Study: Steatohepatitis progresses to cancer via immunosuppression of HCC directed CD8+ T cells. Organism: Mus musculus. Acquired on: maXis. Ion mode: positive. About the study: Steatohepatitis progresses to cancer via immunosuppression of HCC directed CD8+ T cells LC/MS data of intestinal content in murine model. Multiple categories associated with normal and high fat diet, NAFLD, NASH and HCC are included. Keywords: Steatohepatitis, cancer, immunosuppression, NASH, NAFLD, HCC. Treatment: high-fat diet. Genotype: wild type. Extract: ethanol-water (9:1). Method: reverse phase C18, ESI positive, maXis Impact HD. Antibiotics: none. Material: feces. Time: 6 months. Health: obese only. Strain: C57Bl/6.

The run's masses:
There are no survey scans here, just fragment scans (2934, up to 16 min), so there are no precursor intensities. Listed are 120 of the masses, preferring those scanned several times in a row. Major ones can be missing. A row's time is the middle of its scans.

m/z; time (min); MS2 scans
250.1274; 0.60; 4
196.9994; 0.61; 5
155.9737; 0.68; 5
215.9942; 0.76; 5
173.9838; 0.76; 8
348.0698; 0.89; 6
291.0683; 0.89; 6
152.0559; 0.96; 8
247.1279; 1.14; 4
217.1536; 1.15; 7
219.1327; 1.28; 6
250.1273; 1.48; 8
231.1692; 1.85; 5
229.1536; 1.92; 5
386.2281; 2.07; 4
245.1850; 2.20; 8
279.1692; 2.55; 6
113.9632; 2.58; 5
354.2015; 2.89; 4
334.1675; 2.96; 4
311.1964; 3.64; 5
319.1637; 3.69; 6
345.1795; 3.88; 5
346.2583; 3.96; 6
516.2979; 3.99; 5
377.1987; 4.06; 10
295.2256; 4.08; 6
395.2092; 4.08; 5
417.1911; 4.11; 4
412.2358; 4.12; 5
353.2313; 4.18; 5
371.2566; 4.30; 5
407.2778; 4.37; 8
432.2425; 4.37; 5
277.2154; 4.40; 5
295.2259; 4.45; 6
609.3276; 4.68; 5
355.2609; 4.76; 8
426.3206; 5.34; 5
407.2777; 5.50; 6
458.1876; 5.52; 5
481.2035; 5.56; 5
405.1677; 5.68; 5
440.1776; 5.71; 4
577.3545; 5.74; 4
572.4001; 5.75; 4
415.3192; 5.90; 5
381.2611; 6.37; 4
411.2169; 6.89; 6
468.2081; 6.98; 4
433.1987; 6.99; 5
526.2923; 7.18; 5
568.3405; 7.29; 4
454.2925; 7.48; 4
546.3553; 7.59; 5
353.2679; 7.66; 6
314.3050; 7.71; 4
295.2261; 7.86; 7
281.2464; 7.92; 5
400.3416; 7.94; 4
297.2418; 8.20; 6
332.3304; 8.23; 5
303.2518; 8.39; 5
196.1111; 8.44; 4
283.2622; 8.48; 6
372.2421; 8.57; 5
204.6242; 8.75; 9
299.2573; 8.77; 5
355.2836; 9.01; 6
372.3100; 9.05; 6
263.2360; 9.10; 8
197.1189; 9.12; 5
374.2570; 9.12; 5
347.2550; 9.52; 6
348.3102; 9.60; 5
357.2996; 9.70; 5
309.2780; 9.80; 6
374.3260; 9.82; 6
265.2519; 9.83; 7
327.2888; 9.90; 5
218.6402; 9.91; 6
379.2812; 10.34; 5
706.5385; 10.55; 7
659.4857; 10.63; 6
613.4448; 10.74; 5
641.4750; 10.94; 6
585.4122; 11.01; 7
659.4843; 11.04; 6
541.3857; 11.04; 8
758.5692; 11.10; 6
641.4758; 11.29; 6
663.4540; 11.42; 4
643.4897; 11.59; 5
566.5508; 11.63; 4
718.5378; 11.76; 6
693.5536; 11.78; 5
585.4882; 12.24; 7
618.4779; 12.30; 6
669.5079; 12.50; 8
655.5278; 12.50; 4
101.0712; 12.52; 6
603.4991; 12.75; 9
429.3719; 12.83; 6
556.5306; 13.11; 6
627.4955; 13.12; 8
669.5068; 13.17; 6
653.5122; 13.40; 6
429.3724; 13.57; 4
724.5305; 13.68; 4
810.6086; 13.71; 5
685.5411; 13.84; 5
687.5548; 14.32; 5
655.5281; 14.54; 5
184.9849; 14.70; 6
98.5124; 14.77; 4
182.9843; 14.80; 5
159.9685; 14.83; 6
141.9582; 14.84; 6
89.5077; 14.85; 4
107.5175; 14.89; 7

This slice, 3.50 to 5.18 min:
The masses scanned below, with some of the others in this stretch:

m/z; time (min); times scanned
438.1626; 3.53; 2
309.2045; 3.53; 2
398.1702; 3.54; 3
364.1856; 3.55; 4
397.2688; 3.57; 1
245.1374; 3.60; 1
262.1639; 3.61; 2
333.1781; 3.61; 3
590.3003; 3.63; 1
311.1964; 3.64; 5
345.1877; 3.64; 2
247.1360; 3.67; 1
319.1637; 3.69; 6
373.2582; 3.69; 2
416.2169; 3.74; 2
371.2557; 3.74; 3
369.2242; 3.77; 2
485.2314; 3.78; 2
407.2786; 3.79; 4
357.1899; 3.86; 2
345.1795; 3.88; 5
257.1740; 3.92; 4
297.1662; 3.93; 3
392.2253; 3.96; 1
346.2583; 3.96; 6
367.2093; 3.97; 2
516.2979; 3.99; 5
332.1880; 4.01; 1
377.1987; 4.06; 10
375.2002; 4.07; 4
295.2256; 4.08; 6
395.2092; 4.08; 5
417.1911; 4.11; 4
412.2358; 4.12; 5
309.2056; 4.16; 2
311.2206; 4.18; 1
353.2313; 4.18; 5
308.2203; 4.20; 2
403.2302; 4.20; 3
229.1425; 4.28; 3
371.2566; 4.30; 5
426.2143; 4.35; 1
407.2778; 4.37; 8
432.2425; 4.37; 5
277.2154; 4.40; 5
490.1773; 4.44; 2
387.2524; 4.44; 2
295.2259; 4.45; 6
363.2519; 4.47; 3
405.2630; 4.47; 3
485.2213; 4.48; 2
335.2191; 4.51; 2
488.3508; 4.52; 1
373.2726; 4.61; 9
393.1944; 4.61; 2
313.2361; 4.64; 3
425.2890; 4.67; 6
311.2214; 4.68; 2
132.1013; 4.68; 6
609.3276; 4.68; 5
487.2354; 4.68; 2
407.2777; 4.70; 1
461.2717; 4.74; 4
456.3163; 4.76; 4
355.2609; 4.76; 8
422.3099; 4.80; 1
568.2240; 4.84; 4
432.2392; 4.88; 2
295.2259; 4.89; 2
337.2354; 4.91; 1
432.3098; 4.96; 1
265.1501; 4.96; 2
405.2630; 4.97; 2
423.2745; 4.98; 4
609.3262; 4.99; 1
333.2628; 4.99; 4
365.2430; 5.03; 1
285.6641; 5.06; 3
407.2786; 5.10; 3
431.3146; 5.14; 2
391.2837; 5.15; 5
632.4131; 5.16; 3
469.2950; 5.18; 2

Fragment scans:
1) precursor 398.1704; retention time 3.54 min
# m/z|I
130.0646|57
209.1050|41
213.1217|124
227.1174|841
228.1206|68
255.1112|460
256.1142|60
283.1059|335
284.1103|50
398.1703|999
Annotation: Ion C21H24N3O5+, likely [M+H]+ of C21H23N3O5; structure open.
Peaks:
  m/z 398.1703 C21H24N3O5+ precursor
  m/z 283.1059 C16H15N2O3+
  m/z 255.1112 C15H15N2O2+
  m/z 227.1174 C14H15N2O+
  m/z 213.1217 C10H17N2O3+
  m/z 130.0646 C9H8N+
Structure candidates for C21H23N3O5 [M+H]+, most likely first:
  O=C(Cc1c[nH]c2ccccc12)C(=O)N1CCCC1C(=O)N1CCCC1C(=O)O (in silico), p=0.21
  none of these, p=0.79

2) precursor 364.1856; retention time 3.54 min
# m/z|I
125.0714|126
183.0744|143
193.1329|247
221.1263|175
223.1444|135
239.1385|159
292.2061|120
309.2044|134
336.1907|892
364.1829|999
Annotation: Losses from the precursor: CO to 336.1907. Small ions: 125.0714 C6H9N2O+. Tentative formulas, best first: C18H26N3O5+, score 0.31. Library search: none.

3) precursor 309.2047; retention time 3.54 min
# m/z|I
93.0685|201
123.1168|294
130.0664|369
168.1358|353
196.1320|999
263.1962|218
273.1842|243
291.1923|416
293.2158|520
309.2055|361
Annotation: Tentative composition C18H29O4+. A better scan would help confirm this. Some main peaks are unassigned, so the spectrum may be mixed.

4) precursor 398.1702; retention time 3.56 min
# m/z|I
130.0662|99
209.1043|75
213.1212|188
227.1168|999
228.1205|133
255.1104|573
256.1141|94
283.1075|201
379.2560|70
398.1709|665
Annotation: Ion C21H24N3O5+, likely [M+H]+ of C21H23N3O5; structure open. Class: Carboxylic acids and derivatives. A better scan would help confirm this.
Peaks:
  m/z 398.1709 C21H24N3O5+ precursor
  m/z 283.1075 C16H15N2O3+
  m/z 255.1104 C12H17NO5+•
  m/z 227.1168 C14H15N2O+

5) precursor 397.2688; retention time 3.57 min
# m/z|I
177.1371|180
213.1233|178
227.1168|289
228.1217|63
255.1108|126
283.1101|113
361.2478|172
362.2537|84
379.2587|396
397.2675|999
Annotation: Tentative composition C21H37N2O5+.
Peaks:
  m/z 397.2675 C21H37N2O5+ precursor
  m/z 379.2587 C21H35N2O4+ (loss of H2O)
  m/z 361.2478 C21H33N2O3+ (loss of 2 H2O)
  m/z 255.1108 C12H17NO5+•
  m/z 213.1233 C10H17N2O3+

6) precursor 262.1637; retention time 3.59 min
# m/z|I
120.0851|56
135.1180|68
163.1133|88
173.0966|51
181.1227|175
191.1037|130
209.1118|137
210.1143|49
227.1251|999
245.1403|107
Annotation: Composition C12H24NO5+; not identified further.

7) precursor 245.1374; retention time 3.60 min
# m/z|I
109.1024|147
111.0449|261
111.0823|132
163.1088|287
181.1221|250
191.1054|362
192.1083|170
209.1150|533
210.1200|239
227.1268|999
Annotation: Composition C12H21O5+; not identified further.

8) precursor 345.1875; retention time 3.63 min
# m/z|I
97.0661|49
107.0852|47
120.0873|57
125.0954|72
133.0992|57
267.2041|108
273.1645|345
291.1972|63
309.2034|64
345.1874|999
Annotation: Small ions: 107.0852 C8H11+. No formula scored well. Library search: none.

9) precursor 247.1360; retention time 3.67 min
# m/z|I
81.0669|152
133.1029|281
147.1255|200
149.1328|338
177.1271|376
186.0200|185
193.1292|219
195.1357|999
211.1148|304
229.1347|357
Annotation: Losses from the precursor: 2 H2O to 211.1148. No formula scored well. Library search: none.

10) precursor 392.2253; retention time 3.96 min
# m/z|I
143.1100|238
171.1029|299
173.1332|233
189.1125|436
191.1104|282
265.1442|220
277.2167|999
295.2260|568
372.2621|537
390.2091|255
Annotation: No formula scored well. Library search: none.

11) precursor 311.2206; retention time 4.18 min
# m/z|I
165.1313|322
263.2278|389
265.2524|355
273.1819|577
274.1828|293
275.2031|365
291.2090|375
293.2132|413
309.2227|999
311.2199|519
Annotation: Tentative composition C18H31O4+. Some main peaks are unassigned, so the spectrum may be mixed.

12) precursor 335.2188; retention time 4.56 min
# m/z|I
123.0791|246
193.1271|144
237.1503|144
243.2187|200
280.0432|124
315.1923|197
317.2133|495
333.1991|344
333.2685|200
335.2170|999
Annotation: No formula scored well. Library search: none.

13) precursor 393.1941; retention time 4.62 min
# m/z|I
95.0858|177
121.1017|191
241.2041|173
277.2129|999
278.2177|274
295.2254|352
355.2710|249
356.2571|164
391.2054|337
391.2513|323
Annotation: Small ions: 121.1017 C9H13+, 95.0858 C7H11+. No formula scored well. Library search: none.

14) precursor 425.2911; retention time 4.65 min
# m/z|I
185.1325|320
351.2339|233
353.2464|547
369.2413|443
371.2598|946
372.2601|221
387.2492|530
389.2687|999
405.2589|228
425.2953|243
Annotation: Composition C24H41O6+; not identified further. A better scan would help confirm this.

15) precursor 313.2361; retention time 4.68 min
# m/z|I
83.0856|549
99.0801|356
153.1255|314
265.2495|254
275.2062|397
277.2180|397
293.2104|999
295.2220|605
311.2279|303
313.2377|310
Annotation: Composition C18H33O4+; not identified further.

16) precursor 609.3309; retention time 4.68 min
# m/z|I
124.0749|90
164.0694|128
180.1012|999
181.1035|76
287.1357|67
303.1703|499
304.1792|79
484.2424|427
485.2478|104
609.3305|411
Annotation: Ion C33H45N4O7+, likely [M+H]+ of C33H44N4O7; structure open.
Peaks:
  m/z 609.3305 C33H45N4O7+ precursor
  m/z 484.2424 C26H34N3O6+
  m/z 304.1792 C20H22N3+
  m/z 303.1703 C17H23N2O3+
  m/z 180.1012 C10H14NO2+
  m/z 164.0694 C9H10NO2+
  m/z 124.0749 C7H10NO+

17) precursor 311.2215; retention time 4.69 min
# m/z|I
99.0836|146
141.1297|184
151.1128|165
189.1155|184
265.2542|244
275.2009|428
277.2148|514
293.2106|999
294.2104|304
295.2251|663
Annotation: Ion C18H31O4+, likely [M+H]+ of C18H30O4; structure open.

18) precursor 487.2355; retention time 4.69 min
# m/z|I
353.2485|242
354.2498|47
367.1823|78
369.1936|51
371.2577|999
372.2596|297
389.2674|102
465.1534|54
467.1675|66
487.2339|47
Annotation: Tentative composition C24H39O8S+. A better scan would help confirm this. Some main peaks are unassigned, so the spectrum may be mixed.

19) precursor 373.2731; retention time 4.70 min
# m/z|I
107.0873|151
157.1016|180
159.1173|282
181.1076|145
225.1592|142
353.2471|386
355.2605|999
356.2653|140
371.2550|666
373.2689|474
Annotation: Composition C24H37O3+; not identified further.

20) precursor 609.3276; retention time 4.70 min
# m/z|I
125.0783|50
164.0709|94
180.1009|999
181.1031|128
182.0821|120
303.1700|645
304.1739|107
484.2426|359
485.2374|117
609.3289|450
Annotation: Ion C33H45N4O7+, likely [M+H]+ of C33H44N4O7; structure open.
Peaks:
  m/z 485.2374 C25H33N4O6+
  m/z 484.2426 C26H34N3O6+
  m/z 303.1700 C17H23N2O3+
  m/z 180.1009 C10H14NO2+
  m/z 164.0709 C9H10NO2+

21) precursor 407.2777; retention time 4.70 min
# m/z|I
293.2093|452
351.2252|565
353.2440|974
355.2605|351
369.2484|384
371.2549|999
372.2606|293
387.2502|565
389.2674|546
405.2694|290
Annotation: Ion C24H39O5+, likely [M+H]+ of C24H38O5; structure open. Some main peaks are unassigned, so the spectrum may be mixed.

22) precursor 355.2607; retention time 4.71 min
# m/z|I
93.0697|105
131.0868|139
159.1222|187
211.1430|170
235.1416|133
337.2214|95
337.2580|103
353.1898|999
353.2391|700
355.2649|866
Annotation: Small ions: 93.0697 C7H9+. No formula scored well. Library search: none.

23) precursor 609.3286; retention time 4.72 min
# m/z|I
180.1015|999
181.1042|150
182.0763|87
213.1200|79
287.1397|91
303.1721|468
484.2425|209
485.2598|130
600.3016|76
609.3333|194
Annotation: Tentative composition C33H45N4O7+. A better scan would help confirm this.
Peaks:
  m/z 609.3333 C33H45N4O7+ precursor
  m/z 484.2425 C26H34N3O6+
  m/z 287.1397 C16H19N2O3+
  m/z 182.0763 C4H12N3O5+
  m/z 180.1015 C10H14NO2+

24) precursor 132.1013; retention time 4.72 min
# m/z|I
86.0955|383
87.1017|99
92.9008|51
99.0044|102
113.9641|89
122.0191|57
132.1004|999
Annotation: Composition C6H14NO2+; not identified further. A better scan would help confirm this.

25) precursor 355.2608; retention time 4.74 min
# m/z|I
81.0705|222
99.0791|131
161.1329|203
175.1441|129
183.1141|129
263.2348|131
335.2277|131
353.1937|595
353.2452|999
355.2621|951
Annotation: Composition C24H35O2+; not identified further. A better scan would help confirm this.

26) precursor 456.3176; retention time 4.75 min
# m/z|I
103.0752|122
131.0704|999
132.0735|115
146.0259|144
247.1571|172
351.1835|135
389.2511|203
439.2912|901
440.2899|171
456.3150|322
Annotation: Losses from the precursor: NH3 to 439.2912. Small ions: 131.0704 C6H11O3+, 103.0752 C5H11O2+. Tentative formulas, best first: C25H43N3NaO3+, score 0.19; C21H46NO9+, score 0.13. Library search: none.

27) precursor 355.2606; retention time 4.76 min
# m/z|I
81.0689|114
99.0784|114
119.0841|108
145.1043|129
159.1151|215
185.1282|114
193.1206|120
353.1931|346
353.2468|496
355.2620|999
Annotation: Composition C24H35O2+; not identified further. A better scan would help confirm this.

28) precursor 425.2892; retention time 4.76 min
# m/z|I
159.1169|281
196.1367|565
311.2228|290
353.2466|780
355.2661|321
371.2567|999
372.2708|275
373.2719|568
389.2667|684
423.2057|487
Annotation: Ion C24H41O6+, likely [M+H]+ of C24H40O6; structure open.

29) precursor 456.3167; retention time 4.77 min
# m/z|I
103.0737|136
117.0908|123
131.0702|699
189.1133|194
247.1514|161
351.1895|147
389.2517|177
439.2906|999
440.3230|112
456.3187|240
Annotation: Losses from the precursor: NH3 to 439.2906. Small ions: 131.0702 C6H11O3+, 117.0908 C6H13O2+. No formula scored well. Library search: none.

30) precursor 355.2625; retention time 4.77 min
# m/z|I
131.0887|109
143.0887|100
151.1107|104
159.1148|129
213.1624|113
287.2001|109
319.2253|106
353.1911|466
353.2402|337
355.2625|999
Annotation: Tentative composition C24H35O2+.

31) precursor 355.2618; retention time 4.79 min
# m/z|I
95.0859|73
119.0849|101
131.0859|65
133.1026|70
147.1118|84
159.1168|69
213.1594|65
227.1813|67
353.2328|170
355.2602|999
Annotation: Composition C24H35O2+; not identified further.

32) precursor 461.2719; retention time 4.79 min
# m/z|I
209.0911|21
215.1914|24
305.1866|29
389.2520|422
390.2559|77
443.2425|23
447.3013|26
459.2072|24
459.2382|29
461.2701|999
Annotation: Tentative composition C21H42NaO9+. This ion alone may not settle the call.

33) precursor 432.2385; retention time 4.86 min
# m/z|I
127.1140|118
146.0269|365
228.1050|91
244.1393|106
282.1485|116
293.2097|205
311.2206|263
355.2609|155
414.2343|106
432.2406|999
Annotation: No formula scored well. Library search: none.

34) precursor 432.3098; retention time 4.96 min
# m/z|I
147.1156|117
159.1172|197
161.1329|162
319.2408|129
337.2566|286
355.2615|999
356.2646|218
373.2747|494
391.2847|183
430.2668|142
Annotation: Composition C26H42NO4+; not identified further.
Peaks:
  m/z 391.2847 C24H39O4+ (loss of C2H3N)
  m/z 373.2747 C24H37O3+ (loss of C2H5NO)
  m/z 355.2615 C24H35O2+ (loss of C2H7NO2)
  m/z 319.2408 C24H31+
  m/z 161.1329 C12H17+
  m/z 159.1172 C12H15+
  m/z 147.1156 C11H15+

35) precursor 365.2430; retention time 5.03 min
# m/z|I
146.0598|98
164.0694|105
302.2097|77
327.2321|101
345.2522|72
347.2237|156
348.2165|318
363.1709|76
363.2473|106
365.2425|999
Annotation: Tentative composition C20H33N2O4+.

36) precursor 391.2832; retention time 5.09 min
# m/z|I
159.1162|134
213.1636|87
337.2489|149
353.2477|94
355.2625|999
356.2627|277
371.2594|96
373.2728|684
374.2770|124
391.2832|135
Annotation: Level 3: C24H40O5 | [M+H-H2O]+ | cholic acid or isomer | CC(CCC(=O)O)C1CCC2C3C(O)CC4CC(O)CCC4(C)C3CC(O)C12C.
Peaks:
  m/z 391.2832 C24H39O4+ precursor
  m/z 373.2728 C24H37O3+ (loss of H2O)
  m/z 355.2625 C24H35O2+ (loss of 2 H2O)
  m/z 213.1636 C16H21+
  m/z 159.1162 C12H15+

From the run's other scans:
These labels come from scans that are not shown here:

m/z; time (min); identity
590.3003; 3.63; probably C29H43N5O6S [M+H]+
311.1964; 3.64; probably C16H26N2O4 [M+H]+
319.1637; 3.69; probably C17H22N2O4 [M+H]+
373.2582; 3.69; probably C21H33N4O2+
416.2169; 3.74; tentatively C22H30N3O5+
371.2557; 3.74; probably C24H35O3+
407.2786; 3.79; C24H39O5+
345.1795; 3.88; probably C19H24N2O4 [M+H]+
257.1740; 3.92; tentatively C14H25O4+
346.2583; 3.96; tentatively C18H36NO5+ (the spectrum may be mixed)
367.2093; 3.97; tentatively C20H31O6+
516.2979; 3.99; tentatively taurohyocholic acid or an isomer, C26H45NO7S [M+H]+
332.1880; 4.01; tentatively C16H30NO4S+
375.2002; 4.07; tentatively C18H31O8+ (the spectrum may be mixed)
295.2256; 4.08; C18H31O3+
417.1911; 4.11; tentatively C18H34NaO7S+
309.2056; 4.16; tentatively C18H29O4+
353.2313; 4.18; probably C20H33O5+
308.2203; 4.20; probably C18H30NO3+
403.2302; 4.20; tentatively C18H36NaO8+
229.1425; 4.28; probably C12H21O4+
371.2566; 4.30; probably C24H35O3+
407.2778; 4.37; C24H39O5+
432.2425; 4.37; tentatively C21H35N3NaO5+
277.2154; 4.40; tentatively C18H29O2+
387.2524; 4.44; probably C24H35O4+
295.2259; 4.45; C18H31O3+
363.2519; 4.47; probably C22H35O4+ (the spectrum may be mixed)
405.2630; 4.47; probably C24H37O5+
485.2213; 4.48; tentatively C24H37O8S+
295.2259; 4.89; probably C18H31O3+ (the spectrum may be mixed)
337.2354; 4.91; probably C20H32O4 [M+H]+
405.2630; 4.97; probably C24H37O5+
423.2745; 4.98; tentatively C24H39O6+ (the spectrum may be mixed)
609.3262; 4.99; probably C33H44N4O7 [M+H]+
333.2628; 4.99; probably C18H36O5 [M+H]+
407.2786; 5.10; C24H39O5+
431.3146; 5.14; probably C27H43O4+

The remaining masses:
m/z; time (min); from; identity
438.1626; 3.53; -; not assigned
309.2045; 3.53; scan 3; tentatively C18H29O4+ (the spectrum may be mixed)
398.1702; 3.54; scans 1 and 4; probably C21H23N3O5 [M+H]+
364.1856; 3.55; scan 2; not assigned
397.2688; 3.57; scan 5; tentatively C21H37N2O5+
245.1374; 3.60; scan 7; probably C12H21O5+
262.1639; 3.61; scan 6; probably C12H24NO5+
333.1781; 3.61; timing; probably [M+Na]+ of the molecule that gives 311.1964 (C16H26N2O4)
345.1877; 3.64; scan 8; not assigned
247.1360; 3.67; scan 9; not assigned
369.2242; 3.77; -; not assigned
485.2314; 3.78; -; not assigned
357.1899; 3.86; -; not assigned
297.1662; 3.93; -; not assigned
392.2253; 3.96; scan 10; not assigned
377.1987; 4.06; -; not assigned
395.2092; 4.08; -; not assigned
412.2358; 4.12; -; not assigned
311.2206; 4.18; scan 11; tentatively C18H31O4+ (the spectrum may be mixed)
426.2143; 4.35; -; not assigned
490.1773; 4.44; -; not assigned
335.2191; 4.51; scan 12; not assigned
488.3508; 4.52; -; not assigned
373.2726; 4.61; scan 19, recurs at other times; probably C24H37O3+ (perhaps background, or a peak's tail)
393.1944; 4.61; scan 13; not assigned
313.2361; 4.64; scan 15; probably C18H33O4+
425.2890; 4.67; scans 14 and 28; probably C24H40O6 [M+H]+
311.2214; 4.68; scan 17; probably C18H30O4 [M+H]+
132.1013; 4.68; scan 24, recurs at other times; probably C6H14NO2+ (perhaps background, or a peak's tail)
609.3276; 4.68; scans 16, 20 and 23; probably C33H44N4O7 [M+H]+
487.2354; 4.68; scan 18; tentatively C24H39O8S+ (the spectrum may be mixed)
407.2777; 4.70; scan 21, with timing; probably [M+H-H2O]+ of the molecule that gives 425.2890 (C24H40O6)
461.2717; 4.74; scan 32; tentatively C21H42NaO9+
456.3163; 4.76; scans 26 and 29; not assigned
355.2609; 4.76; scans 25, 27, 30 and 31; probably C24H35O2+
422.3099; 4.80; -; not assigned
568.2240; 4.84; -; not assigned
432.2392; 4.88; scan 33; not assigned
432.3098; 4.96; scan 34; C26H42NO4+
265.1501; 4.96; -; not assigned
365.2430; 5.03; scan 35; tentatively C20H33N2O4+
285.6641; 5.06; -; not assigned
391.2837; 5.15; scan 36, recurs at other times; tentatively cholic acid or an isomer, C24H40O5 [M+H-H2O]+ (perhaps background, or a peak's tail)
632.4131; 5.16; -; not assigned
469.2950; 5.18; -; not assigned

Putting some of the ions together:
- At 3.64 min, 2 masses probably come from one molecule, C16H26N2O4: 311.1964 [M+H]+ and 333.1781 [M+Na]+.
- At 4.67 min, 2 masses probably come from one molecule, C24H40O6: 425.2890 [M+H]+ and 407.2777 [M+H-H2O]+.